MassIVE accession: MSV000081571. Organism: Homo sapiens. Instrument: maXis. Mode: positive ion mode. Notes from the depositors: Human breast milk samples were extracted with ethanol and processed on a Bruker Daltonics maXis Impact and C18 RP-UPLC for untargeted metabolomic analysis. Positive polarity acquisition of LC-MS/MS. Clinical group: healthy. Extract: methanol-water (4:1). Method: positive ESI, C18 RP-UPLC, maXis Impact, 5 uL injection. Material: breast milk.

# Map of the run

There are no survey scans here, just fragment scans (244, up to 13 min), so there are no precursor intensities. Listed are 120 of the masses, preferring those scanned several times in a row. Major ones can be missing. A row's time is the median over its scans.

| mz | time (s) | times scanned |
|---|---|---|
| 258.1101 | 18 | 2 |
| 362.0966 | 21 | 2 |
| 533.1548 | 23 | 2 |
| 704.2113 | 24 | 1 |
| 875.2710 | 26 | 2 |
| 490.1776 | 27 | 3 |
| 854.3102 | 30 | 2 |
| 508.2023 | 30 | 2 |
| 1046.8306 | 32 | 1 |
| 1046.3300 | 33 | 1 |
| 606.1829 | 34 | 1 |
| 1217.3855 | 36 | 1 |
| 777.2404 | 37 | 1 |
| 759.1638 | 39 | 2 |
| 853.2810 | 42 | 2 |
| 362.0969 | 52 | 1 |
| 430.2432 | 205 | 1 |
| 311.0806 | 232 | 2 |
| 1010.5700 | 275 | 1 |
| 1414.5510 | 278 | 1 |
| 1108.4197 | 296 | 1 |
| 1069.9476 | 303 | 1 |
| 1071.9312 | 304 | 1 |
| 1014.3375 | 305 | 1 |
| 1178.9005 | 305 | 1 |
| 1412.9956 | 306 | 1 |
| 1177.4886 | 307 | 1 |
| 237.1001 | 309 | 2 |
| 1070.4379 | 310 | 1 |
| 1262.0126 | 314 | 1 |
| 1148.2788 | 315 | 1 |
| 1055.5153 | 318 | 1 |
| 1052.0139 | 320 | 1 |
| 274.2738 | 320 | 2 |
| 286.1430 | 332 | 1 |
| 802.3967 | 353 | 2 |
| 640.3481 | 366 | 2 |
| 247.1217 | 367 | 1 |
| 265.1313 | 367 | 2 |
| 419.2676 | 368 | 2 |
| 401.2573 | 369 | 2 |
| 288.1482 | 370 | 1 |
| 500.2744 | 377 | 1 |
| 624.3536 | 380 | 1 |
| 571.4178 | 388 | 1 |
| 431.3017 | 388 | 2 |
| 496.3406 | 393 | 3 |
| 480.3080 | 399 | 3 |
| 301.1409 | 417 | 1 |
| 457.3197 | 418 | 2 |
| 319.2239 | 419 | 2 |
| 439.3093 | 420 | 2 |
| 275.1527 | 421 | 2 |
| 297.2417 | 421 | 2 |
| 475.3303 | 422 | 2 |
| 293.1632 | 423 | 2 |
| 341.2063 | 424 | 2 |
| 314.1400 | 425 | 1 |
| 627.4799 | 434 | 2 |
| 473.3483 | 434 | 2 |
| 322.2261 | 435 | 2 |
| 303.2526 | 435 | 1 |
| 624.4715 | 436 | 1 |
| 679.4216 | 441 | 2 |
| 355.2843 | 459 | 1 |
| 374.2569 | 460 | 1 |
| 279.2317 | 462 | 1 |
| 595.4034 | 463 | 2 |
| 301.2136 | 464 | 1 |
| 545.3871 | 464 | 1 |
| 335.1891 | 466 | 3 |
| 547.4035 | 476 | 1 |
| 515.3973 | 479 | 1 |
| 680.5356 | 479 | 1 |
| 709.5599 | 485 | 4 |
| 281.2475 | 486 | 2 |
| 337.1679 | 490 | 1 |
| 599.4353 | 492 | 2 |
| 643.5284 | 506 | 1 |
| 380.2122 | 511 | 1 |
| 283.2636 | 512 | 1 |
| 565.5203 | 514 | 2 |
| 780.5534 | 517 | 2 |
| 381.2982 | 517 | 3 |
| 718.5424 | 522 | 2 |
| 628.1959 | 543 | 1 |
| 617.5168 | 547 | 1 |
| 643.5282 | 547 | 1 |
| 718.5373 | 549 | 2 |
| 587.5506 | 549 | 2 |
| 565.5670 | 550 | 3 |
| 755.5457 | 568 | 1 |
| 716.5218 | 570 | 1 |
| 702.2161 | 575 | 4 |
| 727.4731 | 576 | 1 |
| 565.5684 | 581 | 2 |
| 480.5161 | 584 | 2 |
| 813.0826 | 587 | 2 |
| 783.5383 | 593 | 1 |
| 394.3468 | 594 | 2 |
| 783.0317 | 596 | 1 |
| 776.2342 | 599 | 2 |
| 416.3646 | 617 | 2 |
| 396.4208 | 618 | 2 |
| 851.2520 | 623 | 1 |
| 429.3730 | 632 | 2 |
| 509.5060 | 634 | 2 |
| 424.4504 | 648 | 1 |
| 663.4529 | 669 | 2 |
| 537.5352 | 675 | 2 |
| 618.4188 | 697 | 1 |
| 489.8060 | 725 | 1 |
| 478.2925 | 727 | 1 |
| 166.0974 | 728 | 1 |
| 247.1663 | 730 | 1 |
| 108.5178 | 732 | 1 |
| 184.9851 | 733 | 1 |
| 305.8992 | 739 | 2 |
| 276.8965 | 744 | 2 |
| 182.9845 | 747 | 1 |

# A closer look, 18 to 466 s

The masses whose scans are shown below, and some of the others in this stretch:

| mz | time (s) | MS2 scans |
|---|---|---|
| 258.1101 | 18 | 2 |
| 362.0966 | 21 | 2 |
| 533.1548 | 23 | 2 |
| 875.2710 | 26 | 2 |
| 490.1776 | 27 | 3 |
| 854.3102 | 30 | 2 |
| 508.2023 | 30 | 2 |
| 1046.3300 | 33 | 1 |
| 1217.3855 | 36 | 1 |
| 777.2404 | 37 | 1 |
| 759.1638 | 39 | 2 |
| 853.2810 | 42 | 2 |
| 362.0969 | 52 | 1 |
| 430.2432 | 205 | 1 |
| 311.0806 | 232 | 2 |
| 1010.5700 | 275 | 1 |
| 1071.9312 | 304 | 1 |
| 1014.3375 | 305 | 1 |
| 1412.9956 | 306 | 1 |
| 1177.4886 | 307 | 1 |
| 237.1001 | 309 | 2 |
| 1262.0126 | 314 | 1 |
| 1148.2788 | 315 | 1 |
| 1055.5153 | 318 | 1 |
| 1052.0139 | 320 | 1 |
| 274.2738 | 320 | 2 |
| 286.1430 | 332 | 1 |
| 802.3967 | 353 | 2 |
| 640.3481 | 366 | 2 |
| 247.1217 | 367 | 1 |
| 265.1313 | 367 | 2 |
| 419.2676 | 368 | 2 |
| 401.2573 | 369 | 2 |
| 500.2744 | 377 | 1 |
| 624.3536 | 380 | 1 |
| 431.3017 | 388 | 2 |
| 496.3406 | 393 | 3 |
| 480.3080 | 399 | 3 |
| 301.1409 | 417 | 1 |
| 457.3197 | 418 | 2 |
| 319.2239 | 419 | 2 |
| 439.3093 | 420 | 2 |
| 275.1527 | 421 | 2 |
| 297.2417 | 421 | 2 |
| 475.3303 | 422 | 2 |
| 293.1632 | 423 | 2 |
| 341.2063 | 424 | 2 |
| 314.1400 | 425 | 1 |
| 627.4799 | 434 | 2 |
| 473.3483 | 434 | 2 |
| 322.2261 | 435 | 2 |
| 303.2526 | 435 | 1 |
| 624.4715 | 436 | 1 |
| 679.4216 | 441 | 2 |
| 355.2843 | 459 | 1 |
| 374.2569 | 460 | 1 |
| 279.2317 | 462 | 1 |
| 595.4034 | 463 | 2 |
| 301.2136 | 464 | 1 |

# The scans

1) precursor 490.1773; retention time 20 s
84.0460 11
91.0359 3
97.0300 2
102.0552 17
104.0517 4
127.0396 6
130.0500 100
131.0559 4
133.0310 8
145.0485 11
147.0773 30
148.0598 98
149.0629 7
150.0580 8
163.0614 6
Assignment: Probably not a sample metabolite as such: magnesium adduct ion, MgC17H30N4O11+. Estimated probability 0.56.

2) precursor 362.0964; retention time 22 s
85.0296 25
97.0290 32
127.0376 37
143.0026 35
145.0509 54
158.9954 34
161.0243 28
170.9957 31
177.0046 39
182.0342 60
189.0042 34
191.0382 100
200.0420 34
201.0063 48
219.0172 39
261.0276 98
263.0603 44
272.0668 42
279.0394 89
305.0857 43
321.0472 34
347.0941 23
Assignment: Losses from the precursor: C6H12O6 to 182.0342. Small ions: 145.0509 C7H5N4+, 97.0290 C5H5O2+. Formula: undetermined. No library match.

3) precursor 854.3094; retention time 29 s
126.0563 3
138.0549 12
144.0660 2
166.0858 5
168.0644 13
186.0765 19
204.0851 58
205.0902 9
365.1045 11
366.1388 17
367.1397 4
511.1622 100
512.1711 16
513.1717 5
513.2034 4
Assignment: Ion formula C32H56NO25+; adduct and structure open. This scan alone may not settle the call.

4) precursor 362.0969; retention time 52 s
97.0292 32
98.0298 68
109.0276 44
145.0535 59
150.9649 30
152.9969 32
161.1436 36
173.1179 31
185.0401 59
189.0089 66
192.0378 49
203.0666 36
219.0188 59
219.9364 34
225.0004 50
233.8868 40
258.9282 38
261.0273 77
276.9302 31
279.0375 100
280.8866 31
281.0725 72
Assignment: Small ions: 97.0292 C5H5O2+. Formula: undetermined. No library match.

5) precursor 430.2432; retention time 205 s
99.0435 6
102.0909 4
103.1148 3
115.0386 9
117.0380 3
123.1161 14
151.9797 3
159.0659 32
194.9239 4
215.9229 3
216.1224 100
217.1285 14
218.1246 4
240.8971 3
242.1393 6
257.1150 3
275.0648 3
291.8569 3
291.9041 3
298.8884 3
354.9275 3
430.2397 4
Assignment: [M+H]+ of C21H35NO8, probably COC(=O)CCC(=O)OCCN1C(C)(C)CC(OC(=O)CCC(=O)OC)CC1(C)C. Estimated probability 0.75.
Assigned peaks:
  430.2397 = precursor
  242.1393 = C12H20NO4+
  216.1224 = C10H18NO4+
  159.0659 = C7H11O4+
  123.1161 = C9H15+
  115.0386 = C5H7O3+
  102.0909 = C5H12NO+
  99.0435 = C5H7O2+
Chance of each structure for C21H35NO8 [M+H]+:
  COC(=O)CCC(=O)OCCN1C(C)(C)CC(OC(=O)CCC(=O)OC)CC1(C)C 0.75
  not listed 0.25

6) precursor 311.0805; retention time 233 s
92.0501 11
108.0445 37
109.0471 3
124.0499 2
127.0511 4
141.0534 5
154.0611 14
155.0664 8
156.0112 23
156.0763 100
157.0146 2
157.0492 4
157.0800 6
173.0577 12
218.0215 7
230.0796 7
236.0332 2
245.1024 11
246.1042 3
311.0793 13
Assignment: [M+H]+ of C12H14N4O4S, probably Sulfadimethoxine, COc1cc(NS(=O)(=O)c2ccc(N)cc2)nc(OC)n1. Estimated probability 0.78.
Assigned peaks:
  311.0793 = precursor
  245.1024 = C12H13N4O2+ loss of H2O2S
  173.0577 = C9H7N3O+•
  157.0492 = C7H9O4+
  156.0763 = C6H10N3O2+
  156.0112 = C6H6NO2S+
  154.0611 = C6H8N3O2+
  127.0511 = C5H7N2O2+
  108.0445 = C6H6NO+
  92.0501 = C6H6N+
Chance of each structure for C12H14N4O4S [M+H]+:
  Sulfadimethoxine, COc1cc(NS(=O)(=O)c2ccc(N)cc2)nc(OC)n1 0.78
  sulphamoprine, COc1cc(OC)nc(NS(=O)(=O)c2ccc(N)cc2)n1 0.09
  Sulfadoxine, COc1ncnc(NS(=O)(=O)c2ccc(N)cc2)c1OC 0.05
  not listed 0.08

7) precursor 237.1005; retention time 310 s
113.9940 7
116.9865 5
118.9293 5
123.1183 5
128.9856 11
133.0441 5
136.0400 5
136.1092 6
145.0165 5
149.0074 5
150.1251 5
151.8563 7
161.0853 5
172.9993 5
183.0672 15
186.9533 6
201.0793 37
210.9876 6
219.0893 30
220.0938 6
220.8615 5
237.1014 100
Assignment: Losses from the precursor: H2O to 219.0893, 2 H2O to 201.0793. Formula: undetermined. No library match.

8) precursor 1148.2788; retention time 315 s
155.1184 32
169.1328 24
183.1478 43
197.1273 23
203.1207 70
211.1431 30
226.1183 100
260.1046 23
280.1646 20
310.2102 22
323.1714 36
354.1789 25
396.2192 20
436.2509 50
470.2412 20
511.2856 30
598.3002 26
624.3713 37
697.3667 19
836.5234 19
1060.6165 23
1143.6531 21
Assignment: Small ions: 155.1184 C8H15N2O+. Formula: undetermined. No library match.

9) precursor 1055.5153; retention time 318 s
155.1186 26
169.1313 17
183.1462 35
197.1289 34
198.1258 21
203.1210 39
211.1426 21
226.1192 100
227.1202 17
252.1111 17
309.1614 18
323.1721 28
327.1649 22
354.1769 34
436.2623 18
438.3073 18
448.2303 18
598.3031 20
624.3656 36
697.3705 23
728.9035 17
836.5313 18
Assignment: Small ions: 155.1186 C8H15N2O+. Formula: undetermined. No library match.

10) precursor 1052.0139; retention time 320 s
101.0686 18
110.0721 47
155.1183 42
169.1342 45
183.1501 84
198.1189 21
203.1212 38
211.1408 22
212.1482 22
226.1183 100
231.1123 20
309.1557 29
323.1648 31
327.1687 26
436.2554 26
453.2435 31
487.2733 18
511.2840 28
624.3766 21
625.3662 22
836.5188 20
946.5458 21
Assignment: Small ions: 169.1342 C9H17N2O+, 155.1183 C8H15N2O+. Formula: undetermined. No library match.

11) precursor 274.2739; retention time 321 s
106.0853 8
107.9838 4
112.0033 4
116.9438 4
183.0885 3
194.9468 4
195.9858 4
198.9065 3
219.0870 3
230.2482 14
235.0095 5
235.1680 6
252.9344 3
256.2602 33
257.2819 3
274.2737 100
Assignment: Ion formula probably C16H36NO2+.

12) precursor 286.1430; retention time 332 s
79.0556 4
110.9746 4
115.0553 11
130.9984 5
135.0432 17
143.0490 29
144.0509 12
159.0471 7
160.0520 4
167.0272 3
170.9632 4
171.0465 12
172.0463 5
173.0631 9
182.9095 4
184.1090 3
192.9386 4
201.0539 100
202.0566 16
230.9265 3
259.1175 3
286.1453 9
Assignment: Ion formula C17H20NO3+; adduct and structure open. This scan alone may not settle the call. Estimated probability 0.98.
Assigned peaks:
  286.1453 = precursor
  201.0539 = C12H9O3+ loss of C5H11N
  143.0490 = C10H7O+
  135.0432 = C8H7O2+

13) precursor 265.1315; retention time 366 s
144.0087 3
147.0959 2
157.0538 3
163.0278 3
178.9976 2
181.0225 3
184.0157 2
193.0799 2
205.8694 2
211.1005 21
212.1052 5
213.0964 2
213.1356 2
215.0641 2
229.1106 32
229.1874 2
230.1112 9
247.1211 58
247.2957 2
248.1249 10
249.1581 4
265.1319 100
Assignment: Losses from the precursor: H2O to 247.1211, 2 H2O to 229.1106, 3 H2O to 211.1005. Candidate ion formulas, none certain: C10H22N2O4P+ 0.76. If right, neutral C10H21N2O4P, [M+H]+. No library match.

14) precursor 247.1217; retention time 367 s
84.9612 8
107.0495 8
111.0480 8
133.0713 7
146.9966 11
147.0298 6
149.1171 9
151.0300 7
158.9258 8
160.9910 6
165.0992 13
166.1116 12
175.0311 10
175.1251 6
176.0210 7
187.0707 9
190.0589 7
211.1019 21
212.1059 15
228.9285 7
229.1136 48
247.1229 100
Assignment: Formula: undetermined. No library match.

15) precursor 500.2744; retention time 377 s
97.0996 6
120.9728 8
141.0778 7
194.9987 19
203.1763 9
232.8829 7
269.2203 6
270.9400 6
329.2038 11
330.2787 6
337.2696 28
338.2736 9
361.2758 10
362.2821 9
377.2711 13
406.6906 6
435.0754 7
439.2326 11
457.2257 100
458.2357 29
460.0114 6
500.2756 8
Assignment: Ion formula C23H44NNaO7P+; adduct and structure open. Some main peaks are unassigned, so the spectrum may be mixed.

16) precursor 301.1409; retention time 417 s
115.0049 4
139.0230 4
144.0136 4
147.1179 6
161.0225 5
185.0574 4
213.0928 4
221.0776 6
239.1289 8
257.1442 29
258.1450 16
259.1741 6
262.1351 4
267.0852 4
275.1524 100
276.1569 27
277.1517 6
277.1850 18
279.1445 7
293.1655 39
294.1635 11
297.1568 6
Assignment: Ion formula C16H22NaO4+; adduct and structure open. This ion alone may not settle the call. Some main peaks are unassigned, so the spectrum may be mixed.

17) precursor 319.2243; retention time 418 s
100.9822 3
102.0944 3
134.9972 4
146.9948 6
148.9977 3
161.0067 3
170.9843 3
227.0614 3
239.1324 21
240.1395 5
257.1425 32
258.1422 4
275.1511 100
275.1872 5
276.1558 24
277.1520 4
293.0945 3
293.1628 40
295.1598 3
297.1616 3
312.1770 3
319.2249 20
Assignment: Ion formula C18H32NaO3+; adduct and structure open. This ion alone may not settle the call. Some main peaks are unassigned, so the spectrum may be mixed.

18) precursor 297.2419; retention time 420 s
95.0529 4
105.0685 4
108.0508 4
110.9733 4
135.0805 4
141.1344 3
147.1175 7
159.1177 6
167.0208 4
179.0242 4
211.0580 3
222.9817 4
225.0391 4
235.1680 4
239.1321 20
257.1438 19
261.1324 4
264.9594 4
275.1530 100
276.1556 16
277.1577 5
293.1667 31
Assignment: Ion formula probably C18H33O3+. This scan alone may not settle the call. Some main peaks are unassigned, so the spectrum may be mixed.

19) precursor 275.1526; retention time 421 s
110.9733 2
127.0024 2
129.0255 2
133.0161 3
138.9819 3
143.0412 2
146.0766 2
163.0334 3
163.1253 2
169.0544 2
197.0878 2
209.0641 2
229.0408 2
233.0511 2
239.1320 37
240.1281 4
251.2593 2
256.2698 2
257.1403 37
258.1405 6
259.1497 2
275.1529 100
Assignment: Losses from the precursor: 2 H2O to 239.1320. Formula: undetermined. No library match.

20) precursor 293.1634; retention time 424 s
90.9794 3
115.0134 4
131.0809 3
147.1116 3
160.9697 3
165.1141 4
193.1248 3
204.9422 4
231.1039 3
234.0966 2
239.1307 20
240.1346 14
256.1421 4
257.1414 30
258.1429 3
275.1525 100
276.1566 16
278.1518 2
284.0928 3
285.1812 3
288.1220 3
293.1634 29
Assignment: Losses from the precursor: H2O to 275.1525, 2 H2O to 257.1414, 3 H2O to 239.1307. Formula: undetermined. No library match.

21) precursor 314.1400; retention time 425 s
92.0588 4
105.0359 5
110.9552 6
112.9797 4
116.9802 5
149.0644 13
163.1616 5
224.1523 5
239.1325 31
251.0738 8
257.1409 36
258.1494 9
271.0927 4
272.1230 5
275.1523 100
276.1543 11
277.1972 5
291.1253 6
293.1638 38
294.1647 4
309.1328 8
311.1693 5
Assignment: Ion formula probably C18H20NO4+. This scan alone may not settle the call. Some main peaks are unassigned, so the spectrum may be mixed.

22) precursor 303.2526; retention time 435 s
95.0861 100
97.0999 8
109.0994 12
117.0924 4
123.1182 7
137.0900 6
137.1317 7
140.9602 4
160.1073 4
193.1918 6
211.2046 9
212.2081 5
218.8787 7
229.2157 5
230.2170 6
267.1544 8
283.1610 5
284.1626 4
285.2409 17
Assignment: Tentatively the lipid MG 14:0 (C17H34O4, [M+H]+). This scan alone may not settle the call. Estimated probability 0.67.
Assigned peaks:
  285.2409 = C17H33O3+ loss of H2O
  229.2157 = C14H29O2+ loss of C3H6O2
  211.2046 = C14H27O+ loss of C3H8O3
  137.1317 = C10H17+
  95.0861 = C7H11+

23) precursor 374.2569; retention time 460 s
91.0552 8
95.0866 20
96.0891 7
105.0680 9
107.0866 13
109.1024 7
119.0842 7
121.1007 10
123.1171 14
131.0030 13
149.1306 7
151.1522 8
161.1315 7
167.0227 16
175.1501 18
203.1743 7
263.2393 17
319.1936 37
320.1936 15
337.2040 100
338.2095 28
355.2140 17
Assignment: Small ions: 123.1171 C9H15+, 121.1007 C9H13+. Formula: undetermined. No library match.

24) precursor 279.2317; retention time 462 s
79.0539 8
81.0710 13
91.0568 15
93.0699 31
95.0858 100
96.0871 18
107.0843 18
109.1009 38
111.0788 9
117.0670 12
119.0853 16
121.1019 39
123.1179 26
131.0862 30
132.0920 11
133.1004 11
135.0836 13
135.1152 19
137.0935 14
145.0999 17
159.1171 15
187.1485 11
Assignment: Ion formula C18H31O2+; adduct and structure open. This scan alone may not settle the call. Estimated probability 0.98.
Assigned peaks:
  133.1004 = C10H13+
  131.0862 = C10H11+
  121.1019 = C9H13+
  119.0853 = C9H11+
  109.1009 = C8H13+
  95.0858 = C7H11+
  93.0699 = C7H9+
  79.0539 = C6H7+

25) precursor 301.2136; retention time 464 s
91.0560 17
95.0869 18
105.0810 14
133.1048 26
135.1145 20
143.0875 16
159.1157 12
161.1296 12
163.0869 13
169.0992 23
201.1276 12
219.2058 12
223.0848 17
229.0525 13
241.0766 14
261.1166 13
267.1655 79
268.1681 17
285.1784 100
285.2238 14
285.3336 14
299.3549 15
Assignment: Ion formula probably C18H30NaO2+. This scan alone may not settle the call. Some main peaks are unassigned, so the spectrum may be mixed.

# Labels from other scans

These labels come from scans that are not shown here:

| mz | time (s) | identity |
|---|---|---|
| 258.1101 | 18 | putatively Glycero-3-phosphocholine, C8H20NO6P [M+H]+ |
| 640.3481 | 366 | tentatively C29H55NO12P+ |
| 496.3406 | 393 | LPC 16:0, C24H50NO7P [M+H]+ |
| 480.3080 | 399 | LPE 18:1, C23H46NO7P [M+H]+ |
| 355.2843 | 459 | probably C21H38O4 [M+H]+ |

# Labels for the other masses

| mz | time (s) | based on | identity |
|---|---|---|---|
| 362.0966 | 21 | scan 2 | unlabelled |
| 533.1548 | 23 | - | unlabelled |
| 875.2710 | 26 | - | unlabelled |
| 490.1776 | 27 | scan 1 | probably a magnesium adduct ion |
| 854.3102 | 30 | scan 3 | probably C32H56NO25+ |
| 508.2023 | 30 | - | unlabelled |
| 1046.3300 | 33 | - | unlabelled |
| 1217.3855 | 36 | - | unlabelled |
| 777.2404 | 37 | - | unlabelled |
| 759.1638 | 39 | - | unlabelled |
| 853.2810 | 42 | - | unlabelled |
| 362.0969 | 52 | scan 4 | unlabelled |
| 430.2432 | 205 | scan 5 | likely COC(=O)CCC(=O)OCCN1C(C)(C)CC(OC(=O)CCC(=O)OC)CC1(C)C, C21H35NO8 [M+H]+, usually a lab contaminant |
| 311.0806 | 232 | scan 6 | likely Sulfadimethoxine, C12H14N4O4S [M+H]+, often an added standard |
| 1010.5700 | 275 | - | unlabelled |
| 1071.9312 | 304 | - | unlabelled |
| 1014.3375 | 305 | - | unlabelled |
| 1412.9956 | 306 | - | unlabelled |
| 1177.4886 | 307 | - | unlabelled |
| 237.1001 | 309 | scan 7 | unlabelled |
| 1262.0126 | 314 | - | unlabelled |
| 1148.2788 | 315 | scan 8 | unlabelled |
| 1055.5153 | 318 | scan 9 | unlabelled |
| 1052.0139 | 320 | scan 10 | unlabelled |
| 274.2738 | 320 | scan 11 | tentatively C16H36NO2+ |
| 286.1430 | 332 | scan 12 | probably C17H20NO3+ |
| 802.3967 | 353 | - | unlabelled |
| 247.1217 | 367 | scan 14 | unlabelled |
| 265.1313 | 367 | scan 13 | unlabelled |
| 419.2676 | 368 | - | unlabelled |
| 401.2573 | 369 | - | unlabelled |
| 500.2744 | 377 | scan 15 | probably C23H44NNaO7P+ (the spectrum may be mixed) |
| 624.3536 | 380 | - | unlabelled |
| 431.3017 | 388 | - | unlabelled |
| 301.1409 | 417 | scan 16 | probably C16H22NaO4+ (the spectrum may be mixed) |
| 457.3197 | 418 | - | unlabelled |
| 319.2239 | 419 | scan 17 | probably C18H32NaO3+ (the spectrum may be mixed) |
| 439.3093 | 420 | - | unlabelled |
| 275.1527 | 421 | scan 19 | unlabelled |
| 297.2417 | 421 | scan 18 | tentatively C18H33O3+ (the spectrum may be mixed) |
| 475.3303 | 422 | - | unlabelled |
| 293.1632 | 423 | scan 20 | unlabelled |
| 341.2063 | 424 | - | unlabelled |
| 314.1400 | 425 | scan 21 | tentatively C18H20NO4+ (the spectrum may be mixed) |
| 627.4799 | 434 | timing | probably [2M+Na]+ of the molecule that gives 303.2526 (tentatively MG 14:0) |
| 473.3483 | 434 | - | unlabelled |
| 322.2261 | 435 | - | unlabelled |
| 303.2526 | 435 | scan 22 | tentatively MG 14:0, C17H34O4 [M+H]+ |
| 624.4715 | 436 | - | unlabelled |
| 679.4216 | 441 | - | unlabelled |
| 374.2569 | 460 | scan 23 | unlabelled |
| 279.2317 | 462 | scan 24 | probably C18H31O2+ |
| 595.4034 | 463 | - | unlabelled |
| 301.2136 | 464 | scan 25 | tentatively C18H30NaO2+ (the spectrum may be mixed) |

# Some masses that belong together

- At 435 s, 2 masses probably come from one molecule, tentatively MG 14:0 (C17H34O4): 303.2526 [M+H]+ and 627.4799 [2M+Na]+.